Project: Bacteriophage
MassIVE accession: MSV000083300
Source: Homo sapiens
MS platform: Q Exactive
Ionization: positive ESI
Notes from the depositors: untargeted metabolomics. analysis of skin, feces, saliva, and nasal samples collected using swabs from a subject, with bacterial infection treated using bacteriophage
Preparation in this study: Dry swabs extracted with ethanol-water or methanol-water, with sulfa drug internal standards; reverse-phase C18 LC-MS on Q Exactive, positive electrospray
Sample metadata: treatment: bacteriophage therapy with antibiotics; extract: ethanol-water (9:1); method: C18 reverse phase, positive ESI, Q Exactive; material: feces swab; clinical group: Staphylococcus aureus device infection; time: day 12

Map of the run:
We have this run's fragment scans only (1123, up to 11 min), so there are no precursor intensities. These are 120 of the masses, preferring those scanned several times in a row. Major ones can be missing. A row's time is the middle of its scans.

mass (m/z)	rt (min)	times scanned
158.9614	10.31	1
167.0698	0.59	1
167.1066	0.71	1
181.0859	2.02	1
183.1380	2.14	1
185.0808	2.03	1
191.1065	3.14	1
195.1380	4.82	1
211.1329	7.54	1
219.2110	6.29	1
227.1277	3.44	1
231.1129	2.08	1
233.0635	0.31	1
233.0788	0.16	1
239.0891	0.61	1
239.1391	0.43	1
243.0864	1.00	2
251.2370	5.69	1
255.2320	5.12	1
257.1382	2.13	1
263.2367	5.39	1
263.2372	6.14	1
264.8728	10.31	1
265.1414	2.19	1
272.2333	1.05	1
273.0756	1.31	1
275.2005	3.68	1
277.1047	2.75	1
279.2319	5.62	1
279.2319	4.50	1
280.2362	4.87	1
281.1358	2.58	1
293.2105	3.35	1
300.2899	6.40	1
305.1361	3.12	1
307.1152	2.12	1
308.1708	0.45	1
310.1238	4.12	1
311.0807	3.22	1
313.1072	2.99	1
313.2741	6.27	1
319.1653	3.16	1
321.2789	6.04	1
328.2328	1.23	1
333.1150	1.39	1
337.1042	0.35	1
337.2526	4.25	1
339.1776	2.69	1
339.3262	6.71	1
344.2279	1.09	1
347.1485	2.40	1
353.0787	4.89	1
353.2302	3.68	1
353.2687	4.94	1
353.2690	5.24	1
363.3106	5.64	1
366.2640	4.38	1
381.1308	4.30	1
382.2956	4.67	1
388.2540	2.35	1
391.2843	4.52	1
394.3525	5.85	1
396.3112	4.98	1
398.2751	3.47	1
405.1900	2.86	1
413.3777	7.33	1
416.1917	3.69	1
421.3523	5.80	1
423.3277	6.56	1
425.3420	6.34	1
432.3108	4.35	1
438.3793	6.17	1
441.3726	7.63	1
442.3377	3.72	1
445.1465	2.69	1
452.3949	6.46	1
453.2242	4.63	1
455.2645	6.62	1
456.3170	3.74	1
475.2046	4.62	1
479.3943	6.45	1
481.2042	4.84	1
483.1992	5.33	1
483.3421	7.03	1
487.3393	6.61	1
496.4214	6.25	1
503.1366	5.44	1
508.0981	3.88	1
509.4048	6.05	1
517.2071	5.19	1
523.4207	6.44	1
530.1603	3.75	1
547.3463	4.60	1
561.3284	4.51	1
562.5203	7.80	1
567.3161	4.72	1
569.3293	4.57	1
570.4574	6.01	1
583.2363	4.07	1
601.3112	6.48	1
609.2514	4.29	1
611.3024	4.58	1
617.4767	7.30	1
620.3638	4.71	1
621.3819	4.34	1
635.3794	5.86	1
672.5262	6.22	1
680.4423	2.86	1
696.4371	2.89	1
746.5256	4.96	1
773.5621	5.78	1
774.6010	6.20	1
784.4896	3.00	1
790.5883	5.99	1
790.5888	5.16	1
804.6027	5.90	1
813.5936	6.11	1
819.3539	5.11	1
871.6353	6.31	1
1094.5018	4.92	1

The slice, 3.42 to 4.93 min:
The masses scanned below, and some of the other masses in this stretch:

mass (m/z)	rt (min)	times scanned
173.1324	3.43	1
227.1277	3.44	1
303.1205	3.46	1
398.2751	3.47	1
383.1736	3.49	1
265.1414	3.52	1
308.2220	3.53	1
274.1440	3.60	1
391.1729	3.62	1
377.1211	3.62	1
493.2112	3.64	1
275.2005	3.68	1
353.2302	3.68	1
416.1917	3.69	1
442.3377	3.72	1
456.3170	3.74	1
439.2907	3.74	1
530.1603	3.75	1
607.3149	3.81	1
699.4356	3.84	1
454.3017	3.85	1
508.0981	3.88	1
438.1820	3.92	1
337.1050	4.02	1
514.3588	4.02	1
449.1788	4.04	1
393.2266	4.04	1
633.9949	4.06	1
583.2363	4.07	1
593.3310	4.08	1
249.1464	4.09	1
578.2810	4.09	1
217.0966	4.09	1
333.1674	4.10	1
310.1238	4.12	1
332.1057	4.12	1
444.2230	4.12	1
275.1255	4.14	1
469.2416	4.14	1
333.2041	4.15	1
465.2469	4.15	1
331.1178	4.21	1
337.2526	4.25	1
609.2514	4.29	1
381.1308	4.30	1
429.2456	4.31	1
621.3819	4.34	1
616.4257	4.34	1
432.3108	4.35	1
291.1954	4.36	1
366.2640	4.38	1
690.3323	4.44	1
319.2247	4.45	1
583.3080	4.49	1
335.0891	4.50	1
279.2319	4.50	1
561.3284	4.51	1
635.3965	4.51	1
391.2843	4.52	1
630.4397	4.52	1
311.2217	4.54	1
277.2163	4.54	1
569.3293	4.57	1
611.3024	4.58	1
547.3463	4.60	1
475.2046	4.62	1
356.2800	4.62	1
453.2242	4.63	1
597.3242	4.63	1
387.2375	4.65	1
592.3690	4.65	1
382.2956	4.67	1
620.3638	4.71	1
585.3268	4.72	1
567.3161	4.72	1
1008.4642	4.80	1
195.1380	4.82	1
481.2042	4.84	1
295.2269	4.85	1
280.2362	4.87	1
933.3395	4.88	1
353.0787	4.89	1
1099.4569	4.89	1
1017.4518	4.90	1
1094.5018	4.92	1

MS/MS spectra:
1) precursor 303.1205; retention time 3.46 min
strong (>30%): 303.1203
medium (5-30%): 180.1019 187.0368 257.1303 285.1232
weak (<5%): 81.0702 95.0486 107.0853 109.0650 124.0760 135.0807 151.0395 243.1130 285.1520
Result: Best ion formula, uncertain: C15H20NaO5+.

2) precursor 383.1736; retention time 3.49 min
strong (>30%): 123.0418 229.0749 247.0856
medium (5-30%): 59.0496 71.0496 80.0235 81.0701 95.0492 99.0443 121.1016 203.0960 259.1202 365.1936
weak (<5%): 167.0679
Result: Small ions: 121.1016 C9H13+, 99.0443 C5H7O2+, 95.0492 C6H7O+, 81.0701 C6H9+, 71.0496 C4H7O+, 59.0496 C3H7O+.

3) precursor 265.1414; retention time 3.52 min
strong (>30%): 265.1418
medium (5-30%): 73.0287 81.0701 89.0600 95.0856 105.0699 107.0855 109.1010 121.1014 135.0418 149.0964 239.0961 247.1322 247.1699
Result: Best ion formula, uncertain: C13H22NaO4+. The call may need more than this one scan.
Assigned peaks:
265.1418 C13H22NaO4+ (precursor)
149.0964 C10H13O+
135.0418 C6H8NaO2+ (C7H14O2 lost)
121.1014 C9H13+ (C4H9NaO4 lost)
109.1010 C8H13+ (C5H9NaO4 lost)
107.0855 C8H11+ (C5H11NaO4 lost)
105.0699 C8H9+
95.0856 C7H11+ (C6H11NaO4 lost)
89.0600 C4H9O2+ (C9H13NaO2 lost)
81.0701 C6H9+ (C7H13NaO4 lost)
73.0287 C3H5O2+ (C10H17NaO2 lost)

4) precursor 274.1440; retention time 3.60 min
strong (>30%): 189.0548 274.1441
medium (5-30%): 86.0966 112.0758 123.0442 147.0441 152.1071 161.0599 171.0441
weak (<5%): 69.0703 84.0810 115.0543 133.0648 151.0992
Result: [M+H]+ of C16H19NO3; best candidate, uncertain: O=C(C=CC=Cc1ccc(O)c(O)c1)N1CCCCC1.
Chance of each structure for C16H19NO3 [M+H]+:
O=C(C=CC=Cc1ccc(O)c(O)c1)N1CCCCC1: 0.66
none of these: 0.34
Assigned peaks:
274.1441 C16H20NO3+ (precursor)
189.0548 C11H9O3+ (C5H11N lost)
171.0441 C11H7O2+ (C5H13NO lost)
161.0599 C10H9O2+ (C6H11NO lost)
152.1071 C9H14NO+ (C7H6O2 lost)
147.0441 C9H7O2+ (C7H13NO lost)
123.0442 C7H7O2+ (C9H13NO lost)
112.0758 C6H10NO+ (C10H10O2 lost)
86.0966 C5H12N+ (C11H8O3 lost)
84.0810 C5H10N+ (C11H10O3 lost)
69.0703 C5H9+

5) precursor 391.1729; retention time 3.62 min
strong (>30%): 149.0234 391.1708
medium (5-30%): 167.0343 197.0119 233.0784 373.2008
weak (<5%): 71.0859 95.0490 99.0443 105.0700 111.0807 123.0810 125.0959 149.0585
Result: Best ion formula, uncertain: C19H28NaO7+. The call may need more than this one scan.
Assigned peaks:
391.1708 C19H28NaO7+ (precursor)
233.0784 C11H14NaO4+ (C8H14O3 lost)
167.0343 C8H7O4+
149.0234 C8H5O3+
125.0959 C8H13O+
123.0810 C8H11O+
111.0807 C7H11O+
105.0700 C8H9+
99.0443 C5H7O2+
95.0490 C6H7O+
71.0859 C5H11+

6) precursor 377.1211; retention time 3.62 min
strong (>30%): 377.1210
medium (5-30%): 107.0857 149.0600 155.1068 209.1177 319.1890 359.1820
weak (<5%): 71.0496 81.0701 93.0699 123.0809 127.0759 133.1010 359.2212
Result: Small ions: 155.1068 C9H15O2+, 133.1010 C10H13+, 127.0759 C7H11O2+, 123.0809 C8H11O+, 107.0857 C8H11+, 93.0699 C7H9+, 81.0701 C6H9+, 71.0496 C4H7O+.

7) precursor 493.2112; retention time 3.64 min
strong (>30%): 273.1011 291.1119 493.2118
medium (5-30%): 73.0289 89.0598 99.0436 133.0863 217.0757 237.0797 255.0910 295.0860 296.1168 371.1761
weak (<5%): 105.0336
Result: Small ions: 133.0863 C6H13O3+, 89.0598 C4H9O2+, 73.0289 C3H5O2+. Ranked ion formulas (unconfirmed): C23H33N4O6S+, score 0.12.

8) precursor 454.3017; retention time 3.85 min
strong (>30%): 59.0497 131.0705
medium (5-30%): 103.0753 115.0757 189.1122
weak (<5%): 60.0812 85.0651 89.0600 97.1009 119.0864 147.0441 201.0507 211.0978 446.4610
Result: Best ion formula, uncertain: C21H44NO9+.
Assigned peaks:
189.1122 C9H17O4+
131.0705 C6H11O3+
115.0757 C6H11O2+
103.0753 C5H11O2+
97.1009 C7H13+
89.0600 C4H9O2+
85.0651 C5H9O+
59.0497 C3H7O+

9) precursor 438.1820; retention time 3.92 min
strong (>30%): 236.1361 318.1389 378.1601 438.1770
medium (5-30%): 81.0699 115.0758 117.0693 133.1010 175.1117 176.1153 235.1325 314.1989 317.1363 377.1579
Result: The ion is C20H30NaO9+. What was isolated is the M+1 isotope of that ion.

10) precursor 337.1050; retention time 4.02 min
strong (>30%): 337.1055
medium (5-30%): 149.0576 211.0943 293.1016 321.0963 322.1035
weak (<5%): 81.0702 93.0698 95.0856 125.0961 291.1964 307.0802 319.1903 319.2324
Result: Best ion formula, uncertain: C18H18NaO5+. A better scan would help confirm this.

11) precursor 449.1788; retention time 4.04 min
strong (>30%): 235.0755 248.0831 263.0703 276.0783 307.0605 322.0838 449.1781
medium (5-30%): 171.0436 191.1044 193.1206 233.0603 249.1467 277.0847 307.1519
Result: Best ion formula, uncertain: C21H30NaO9+. A better scan would help confirm this.

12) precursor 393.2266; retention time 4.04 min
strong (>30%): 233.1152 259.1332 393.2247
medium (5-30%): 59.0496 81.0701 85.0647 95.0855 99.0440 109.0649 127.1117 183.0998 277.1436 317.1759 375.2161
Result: Mass differences fit H2O to 375.2161. Small ions: 127.1117 C8H15O+, 109.0649 C7H9O+, 99.0440 C5H7O2+, 95.0855 C7H11+, 85.0647 C5H9O+, 81.0701 C6H9+, 59.0496 C3H7O+.

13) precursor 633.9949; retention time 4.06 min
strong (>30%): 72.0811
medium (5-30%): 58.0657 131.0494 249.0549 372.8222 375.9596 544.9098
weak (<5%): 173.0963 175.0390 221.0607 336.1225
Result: Small ions: 72.0811 C4H10N+, 58.0657 C3H8N+.

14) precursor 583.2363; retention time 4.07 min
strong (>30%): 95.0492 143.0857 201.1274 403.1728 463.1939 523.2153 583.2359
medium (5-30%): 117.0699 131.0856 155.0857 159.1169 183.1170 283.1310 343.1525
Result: Best ion formula, uncertain: C26H40NaO13+.
Assigned peaks:
583.2359 C26H40NaO13+ (precursor)
523.2153 C24H36NaO11+ (C2H4O2 lost)
463.1939 C22H32NaO9+ (C4H8O4 lost)
403.1728 C20H28NaO7+ (C6H12O6 lost)
343.1525 C18H24NaO5+
283.1310 C16H20NaO3+
201.1274 C14H17O+
183.1170 C14H15+
159.1169 C12H15+
155.0857 C12H11+
143.0857 C11H11+
131.0856 C10H11+
117.0699 C9H9+
95.0492 C6H7O+

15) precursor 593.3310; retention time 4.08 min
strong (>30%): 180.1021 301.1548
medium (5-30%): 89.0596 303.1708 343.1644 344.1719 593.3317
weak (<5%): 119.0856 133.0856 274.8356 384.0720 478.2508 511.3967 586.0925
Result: [M+H]+ of C33H44N4O6; best candidate, uncertain: Urobilinogen, CCC1=C(C)C(Cc2[nH]c(Cc3[nH]c(CC4NC(=O)C(C)=C4CC)c(C)c3CCC(=O)O)c(CCC(=O)O)c2C)NC1=O. Class: Tetrapyrroles and derivatives.
Chance of each structure for C33H44N4O6 [M+H]+:
Urobilinogen, CCC1=C(C)C(Cc2[nH]c(Cc3[nH]c(CC4NC(=O)C(C)=C4CC)c(C)c3CCC(=O)O)c(CCC(=O)O)c2C)NC1=O: 0.62
CCC1=C(C)C(Cc2[nH]c(Cc3[nH]c(CC4NC(=O)C(CC)=C4C)c(C)c3CCC(=O)O)c(CCC(=O)O)c2C)NC1=O: 0.04
none of these: 0.34
Assigned peaks:
593.3317 C33H45N4O6+ (precursor)
343.1644 C19H23N2O4+
303.1708 C17H23N2O3+
301.1548 C17H21N2O3+
180.1021 C10H14NO2+

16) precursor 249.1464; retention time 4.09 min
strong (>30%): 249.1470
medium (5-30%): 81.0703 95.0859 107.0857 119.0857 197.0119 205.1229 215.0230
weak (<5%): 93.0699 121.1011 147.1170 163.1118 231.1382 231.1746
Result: Best ion formula, uncertain: C13H22NaO3+. This ion alone may not settle the call.
Assigned peaks:
249.1470 C13H22NaO3+ (precursor)
163.1118 C11H15O+
147.1170 C11H15+
121.1011 C9H13+ (C4H9NaO3 lost)
119.0857 C9H11+
107.0857 C8H11+ (C5H11NaO3 lost)
95.0859 C7H11+ (C6H11NaO3 lost)
93.0699 C7H9+ (C6H13NaO3 lost)
81.0703 C6H9+ (C7H13NaO3 lost)

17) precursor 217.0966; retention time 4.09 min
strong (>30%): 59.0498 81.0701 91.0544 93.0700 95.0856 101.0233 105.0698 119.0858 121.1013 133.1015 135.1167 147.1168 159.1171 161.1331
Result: Small ions: 133.1015 C10H13+, 121.1013 C9H13+, 119.0858 C9H11+, 105.0698 C8H9+, 95.0856 C7H11+, 93.0700 C7H9+, 91.0544 C7H7+, 81.0701 C6H9+, 59.0498 C3H7O+.

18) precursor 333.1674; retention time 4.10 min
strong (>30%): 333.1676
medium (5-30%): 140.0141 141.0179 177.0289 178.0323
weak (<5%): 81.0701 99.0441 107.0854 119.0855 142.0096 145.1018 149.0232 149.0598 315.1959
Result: Best ion formula, uncertain: C17H26NaO5+. A better scan would help confirm this.

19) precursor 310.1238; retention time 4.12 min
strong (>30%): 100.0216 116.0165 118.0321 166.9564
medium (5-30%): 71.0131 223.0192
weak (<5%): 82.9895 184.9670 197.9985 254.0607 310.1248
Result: Best ion formula, uncertain: C12H25NO4PS+.
Chance of each structure for C12H24NO4PS [M+H]+:
CCCCOP(=O)(OCCCC)SC=CC(=O)NC (in silico): 0.13
none of these: 0.87
Assigned peaks:
310.1248 C12H25NO4PS+ (precursor)
223.0192 C7H12O4PS+ (C5H13N lost)
166.9564 C3H4O4PS+ (C9H21N lost)
118.0321 C4H8NOS+ (C8H17O3P lost)
116.0165 C4H6NOS+ (C8H19O3P lost)
100.0216 C4H6NS+
82.9895 H4O3P+

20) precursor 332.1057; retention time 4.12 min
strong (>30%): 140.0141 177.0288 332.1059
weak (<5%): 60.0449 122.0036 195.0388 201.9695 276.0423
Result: Best ion formula, uncertain: C12H24NNaO4PS+.
Assigned peaks:
332.1059 C12H24NNaO4PS+ (precursor)
177.0288 C4H11NaO4P+ (C8H13NS lost)

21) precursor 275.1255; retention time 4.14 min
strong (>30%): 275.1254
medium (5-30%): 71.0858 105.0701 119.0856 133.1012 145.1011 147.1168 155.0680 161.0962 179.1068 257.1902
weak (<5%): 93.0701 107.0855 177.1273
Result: Best ion formula, uncertain: C14H20NaO4+.
Assigned peaks:
275.1254 C14H20NaO4+ (precursor)
179.1068 C11H15O2+ (C3H5NaO2 lost)
177.1273 C12H17O+ (C2H3NaO3 lost)
161.0962 C11H13O+ (C3H7NaO3 lost)
155.0680 C6H12NaO3+ (C8H8O lost)
147.1168 C11H15+ (C3H5NaO4 lost)
145.1011 C11H13+ (C3H7NaO4 lost)
133.1012 C10H13+ (C4H7NaO4 lost)
119.0856 C9H11+ (C5H9NaO4 lost)
107.0855 C8H11+ (C6H9NaO4 lost)
105.0701 C8H9+ (C6H11NaO4 lost)
93.0701 C7H9+ (C7H11NaO4 lost)
71.0858 C5H11+

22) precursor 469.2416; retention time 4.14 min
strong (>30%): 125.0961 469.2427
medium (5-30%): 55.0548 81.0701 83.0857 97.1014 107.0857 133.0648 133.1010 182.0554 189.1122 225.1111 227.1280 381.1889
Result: Small ions: 133.1010 C10H13+, 125.0961 C8H13O+, 107.0857 C8H11+, 97.1014 C7H13+, 83.0857 C6H11+, 81.0701 C6H9+, 55.0548 C4H7+.

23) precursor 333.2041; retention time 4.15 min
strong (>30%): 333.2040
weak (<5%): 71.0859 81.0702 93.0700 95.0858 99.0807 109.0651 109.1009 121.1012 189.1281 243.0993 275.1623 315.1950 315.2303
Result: Best ion formula, uncertain: C18H30NaO4+.
Assigned peaks:
333.2040 C18H30NaO4+ (precursor)
275.1623 C15H24NaO3+ (C3H6O lost)
189.1281 C13H17O+
121.1012 C9H13+
109.1009 C8H13+
109.0651 C7H9O+
99.0807 C6H11O+
95.0858 C7H11+
93.0700 C7H9+
81.0702 C6H9+
71.0859 C5H11+

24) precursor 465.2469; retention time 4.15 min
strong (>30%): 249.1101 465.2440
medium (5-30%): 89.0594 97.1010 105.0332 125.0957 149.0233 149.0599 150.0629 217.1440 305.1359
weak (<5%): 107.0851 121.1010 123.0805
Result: Best ion formula, uncertain: C23H38NaO8+. A better scan would help confirm this.
Assigned peaks:
465.2440 C23H38NaO8+ (precursor)
305.1359 C15H22NaO5+ (C8H16O3 lost)
249.1101 C12H18NaO4+
217.1440 C11H21O4+
149.0599 C9H9O2+
149.0233 C8H5O3+
125.0957 C8H13O+
123.0805 C8H11O+
121.1010 C9H13+
107.0851 C8H11+
105.0332 C7H5O+
97.1010 C7H13+
89.0594 C4H9O2+

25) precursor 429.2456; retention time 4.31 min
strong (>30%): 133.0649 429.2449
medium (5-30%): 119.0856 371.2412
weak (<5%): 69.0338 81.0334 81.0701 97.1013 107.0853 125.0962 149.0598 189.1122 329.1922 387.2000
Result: Small ions: 125.0962 C8H13O+, 119.0856 C9H11+, 107.0853 C8H11+, 97.1013 C7H13+, 81.0701 C6H9+, 81.0334 C5H5O+. Ranked ion formulas (unconfirmed): C26H37O3S+, score 0.37.

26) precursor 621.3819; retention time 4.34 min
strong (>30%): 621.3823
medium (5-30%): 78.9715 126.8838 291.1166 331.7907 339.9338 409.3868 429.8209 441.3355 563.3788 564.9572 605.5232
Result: Best ion formula, uncertain: C29H58NaO12+. This ion alone may not settle the call.

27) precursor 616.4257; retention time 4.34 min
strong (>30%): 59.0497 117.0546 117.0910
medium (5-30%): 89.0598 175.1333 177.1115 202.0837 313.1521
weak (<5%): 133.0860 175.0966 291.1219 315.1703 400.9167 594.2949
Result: Ion C29H62NO12+, likely [M+NH4]+ of C29H58O12; structure open.
Chance of each structure for C29H58O12 [M+NH4]+:
CC(O)COC(C)COC(C)COC(C)COC(C)COC(C)COC(C)COC(C)COC(C)COCC(=O)O (in silico): 0.14
CC(CO)OCC(C)OCC(C)OCC(C)OCC(C)OCC(C)OCC(C)OCC(C)OCC(C)OCC(=O)O (in silico): 0.04
none of these: 0.82
Assigned peaks:
313.1521 C15H23NO6+•
291.1219 C16H19O5+
177.1115 C8H17O4+
175.1333 C9H19O3+
175.0966 C8H15O4+
117.0910 C6H13O2+
117.0546 C5H9O3+
89.0598 C4H9O2+
59.0497 C3H7O+

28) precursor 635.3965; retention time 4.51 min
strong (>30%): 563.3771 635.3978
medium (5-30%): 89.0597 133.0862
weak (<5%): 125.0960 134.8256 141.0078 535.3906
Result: Small ions: 133.0862 C6H13O3+, 89.0597 C4H9O2+.

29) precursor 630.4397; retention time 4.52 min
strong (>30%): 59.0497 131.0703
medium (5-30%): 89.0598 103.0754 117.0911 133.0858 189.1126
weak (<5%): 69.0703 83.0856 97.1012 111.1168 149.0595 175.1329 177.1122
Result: Best ion formula, uncertain: C30H64NO12+.
Assigned peaks:
189.1126 C9H17O4+
177.1122 C8H17O4+
133.0858 C6H13O3+
131.0703 C6H11O3+
117.0911 C6H13O2+
103.0754 C5H11O2+
89.0598 C4H9O2+
69.0703 C5H9+
59.0497 C3H7O+

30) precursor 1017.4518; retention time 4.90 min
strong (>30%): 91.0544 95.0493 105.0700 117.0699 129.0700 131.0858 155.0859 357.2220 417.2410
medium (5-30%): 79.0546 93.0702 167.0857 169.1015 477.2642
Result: Small ions: 169.1015 C13H13+, 155.0859 C12H11+, 131.0858 C10H11+, 129.0700 C10H9+, 117.0699 C9H9+, 105.0700 C8H9+, 95.0493 C6H7O+, 93.0702 C7H9+, 91.0544 C7H7+, 79.0546 C6H7+.

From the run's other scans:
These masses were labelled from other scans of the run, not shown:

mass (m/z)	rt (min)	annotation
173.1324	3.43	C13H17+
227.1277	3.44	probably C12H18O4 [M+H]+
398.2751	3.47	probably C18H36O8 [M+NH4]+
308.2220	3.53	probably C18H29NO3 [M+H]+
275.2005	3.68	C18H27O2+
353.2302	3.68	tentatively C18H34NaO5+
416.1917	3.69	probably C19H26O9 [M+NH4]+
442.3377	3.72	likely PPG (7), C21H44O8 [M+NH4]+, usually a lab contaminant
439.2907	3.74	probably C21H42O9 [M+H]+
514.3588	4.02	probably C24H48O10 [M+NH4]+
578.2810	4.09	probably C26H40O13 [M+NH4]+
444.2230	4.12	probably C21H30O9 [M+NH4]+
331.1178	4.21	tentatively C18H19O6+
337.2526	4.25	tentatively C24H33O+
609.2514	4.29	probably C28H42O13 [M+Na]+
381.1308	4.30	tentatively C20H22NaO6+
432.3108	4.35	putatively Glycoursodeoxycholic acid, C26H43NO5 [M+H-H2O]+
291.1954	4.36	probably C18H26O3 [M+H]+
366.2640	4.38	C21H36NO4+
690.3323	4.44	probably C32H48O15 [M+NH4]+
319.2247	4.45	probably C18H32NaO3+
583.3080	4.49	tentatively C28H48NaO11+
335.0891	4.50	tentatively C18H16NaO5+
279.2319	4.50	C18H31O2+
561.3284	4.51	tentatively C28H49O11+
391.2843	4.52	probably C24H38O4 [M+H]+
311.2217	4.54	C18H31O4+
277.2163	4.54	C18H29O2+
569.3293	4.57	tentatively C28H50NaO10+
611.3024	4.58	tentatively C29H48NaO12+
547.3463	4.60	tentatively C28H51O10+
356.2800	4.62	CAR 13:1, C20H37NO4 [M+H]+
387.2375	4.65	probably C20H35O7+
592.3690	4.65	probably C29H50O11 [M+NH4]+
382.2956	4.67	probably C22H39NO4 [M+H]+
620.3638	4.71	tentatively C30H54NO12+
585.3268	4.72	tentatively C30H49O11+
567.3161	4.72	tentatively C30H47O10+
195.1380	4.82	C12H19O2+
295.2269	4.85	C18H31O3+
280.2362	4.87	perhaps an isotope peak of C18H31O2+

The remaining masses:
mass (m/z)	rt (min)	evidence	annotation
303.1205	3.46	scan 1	tentatively C15H20NaO5+
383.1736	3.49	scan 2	not assigned
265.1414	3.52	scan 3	tentatively C13H22NaO4+
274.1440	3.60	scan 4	tentatively O=C(C=CC=Cc1ccc(O)c(O)c1)N1CCCCC1, C16H19NO3 [M+H]+
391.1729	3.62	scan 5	tentatively C19H28NaO7+
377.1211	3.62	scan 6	not assigned
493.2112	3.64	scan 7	not assigned
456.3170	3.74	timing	probably [M+NH4]+ of the molecule that gives 439.2907 (C21H42O9)
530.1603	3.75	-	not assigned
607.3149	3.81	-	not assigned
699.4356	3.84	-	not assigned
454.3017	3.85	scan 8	tentatively C21H44NO9+
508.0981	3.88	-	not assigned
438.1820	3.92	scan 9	perhaps an isotope peak of C20H30NaO9+
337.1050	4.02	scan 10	tentatively C18H18NaO5+
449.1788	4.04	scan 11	tentatively C21H30NaO9+
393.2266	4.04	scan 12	not assigned
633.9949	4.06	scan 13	not assigned
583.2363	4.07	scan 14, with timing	probably [M+Na]+ of the molecule that gives 578.2810 (C26H40O13)
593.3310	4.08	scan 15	tentatively Urobilinogen, C33H44N4O6 [M+H]+
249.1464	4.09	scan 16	tentatively C13H22NaO3+
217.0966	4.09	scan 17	not assigned
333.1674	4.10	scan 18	tentatively C17H26NaO5+
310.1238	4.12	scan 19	tentatively C12H25NO4PS+
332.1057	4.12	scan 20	tentatively C12H24NNaO4PS+
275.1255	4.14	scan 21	tentatively C14H20NaO4+
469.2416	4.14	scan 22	not assigned
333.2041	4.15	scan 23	tentatively C18H30NaO4+
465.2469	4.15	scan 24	tentatively C23H38NaO8+
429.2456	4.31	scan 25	not assigned
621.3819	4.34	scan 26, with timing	probably [M+Na]+ of the molecule that gives 616.4257 (C29H58O12)
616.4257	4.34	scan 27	probably C29H58O12 [M+NH4]+
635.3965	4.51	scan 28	not assigned
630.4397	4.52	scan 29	tentatively C30H64NO12+
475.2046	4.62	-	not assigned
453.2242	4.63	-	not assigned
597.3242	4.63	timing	probably [M+Na]+ of the molecule that gives 592.3690 (C29H50O11)
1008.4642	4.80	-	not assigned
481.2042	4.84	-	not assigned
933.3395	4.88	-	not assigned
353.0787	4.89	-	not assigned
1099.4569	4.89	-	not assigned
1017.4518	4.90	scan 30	not assigned
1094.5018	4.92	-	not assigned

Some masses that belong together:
- At 3.74 min, 2 masses probably come from one molecule, C21H42O9: 439.2907 [M+H]+ and 456.3170 [M+NH4]+.
- At 4.09 min, 2 masses probably come from one molecule, C26H40O13: 578.2810 [M+NH4]+ and 583.2363 [M+Na]+.
- At 4.34 min, 2 masses probably come from one molecule, C29H58O12: 616.4257 [M+NH4]+ and 621.3819 [M+Na]+.
- At 4.65 min, 2 masses probably come from one molecule, C29H50O11: 592.3690 [M+NH4]+ and 597.3242 [M+Na]+.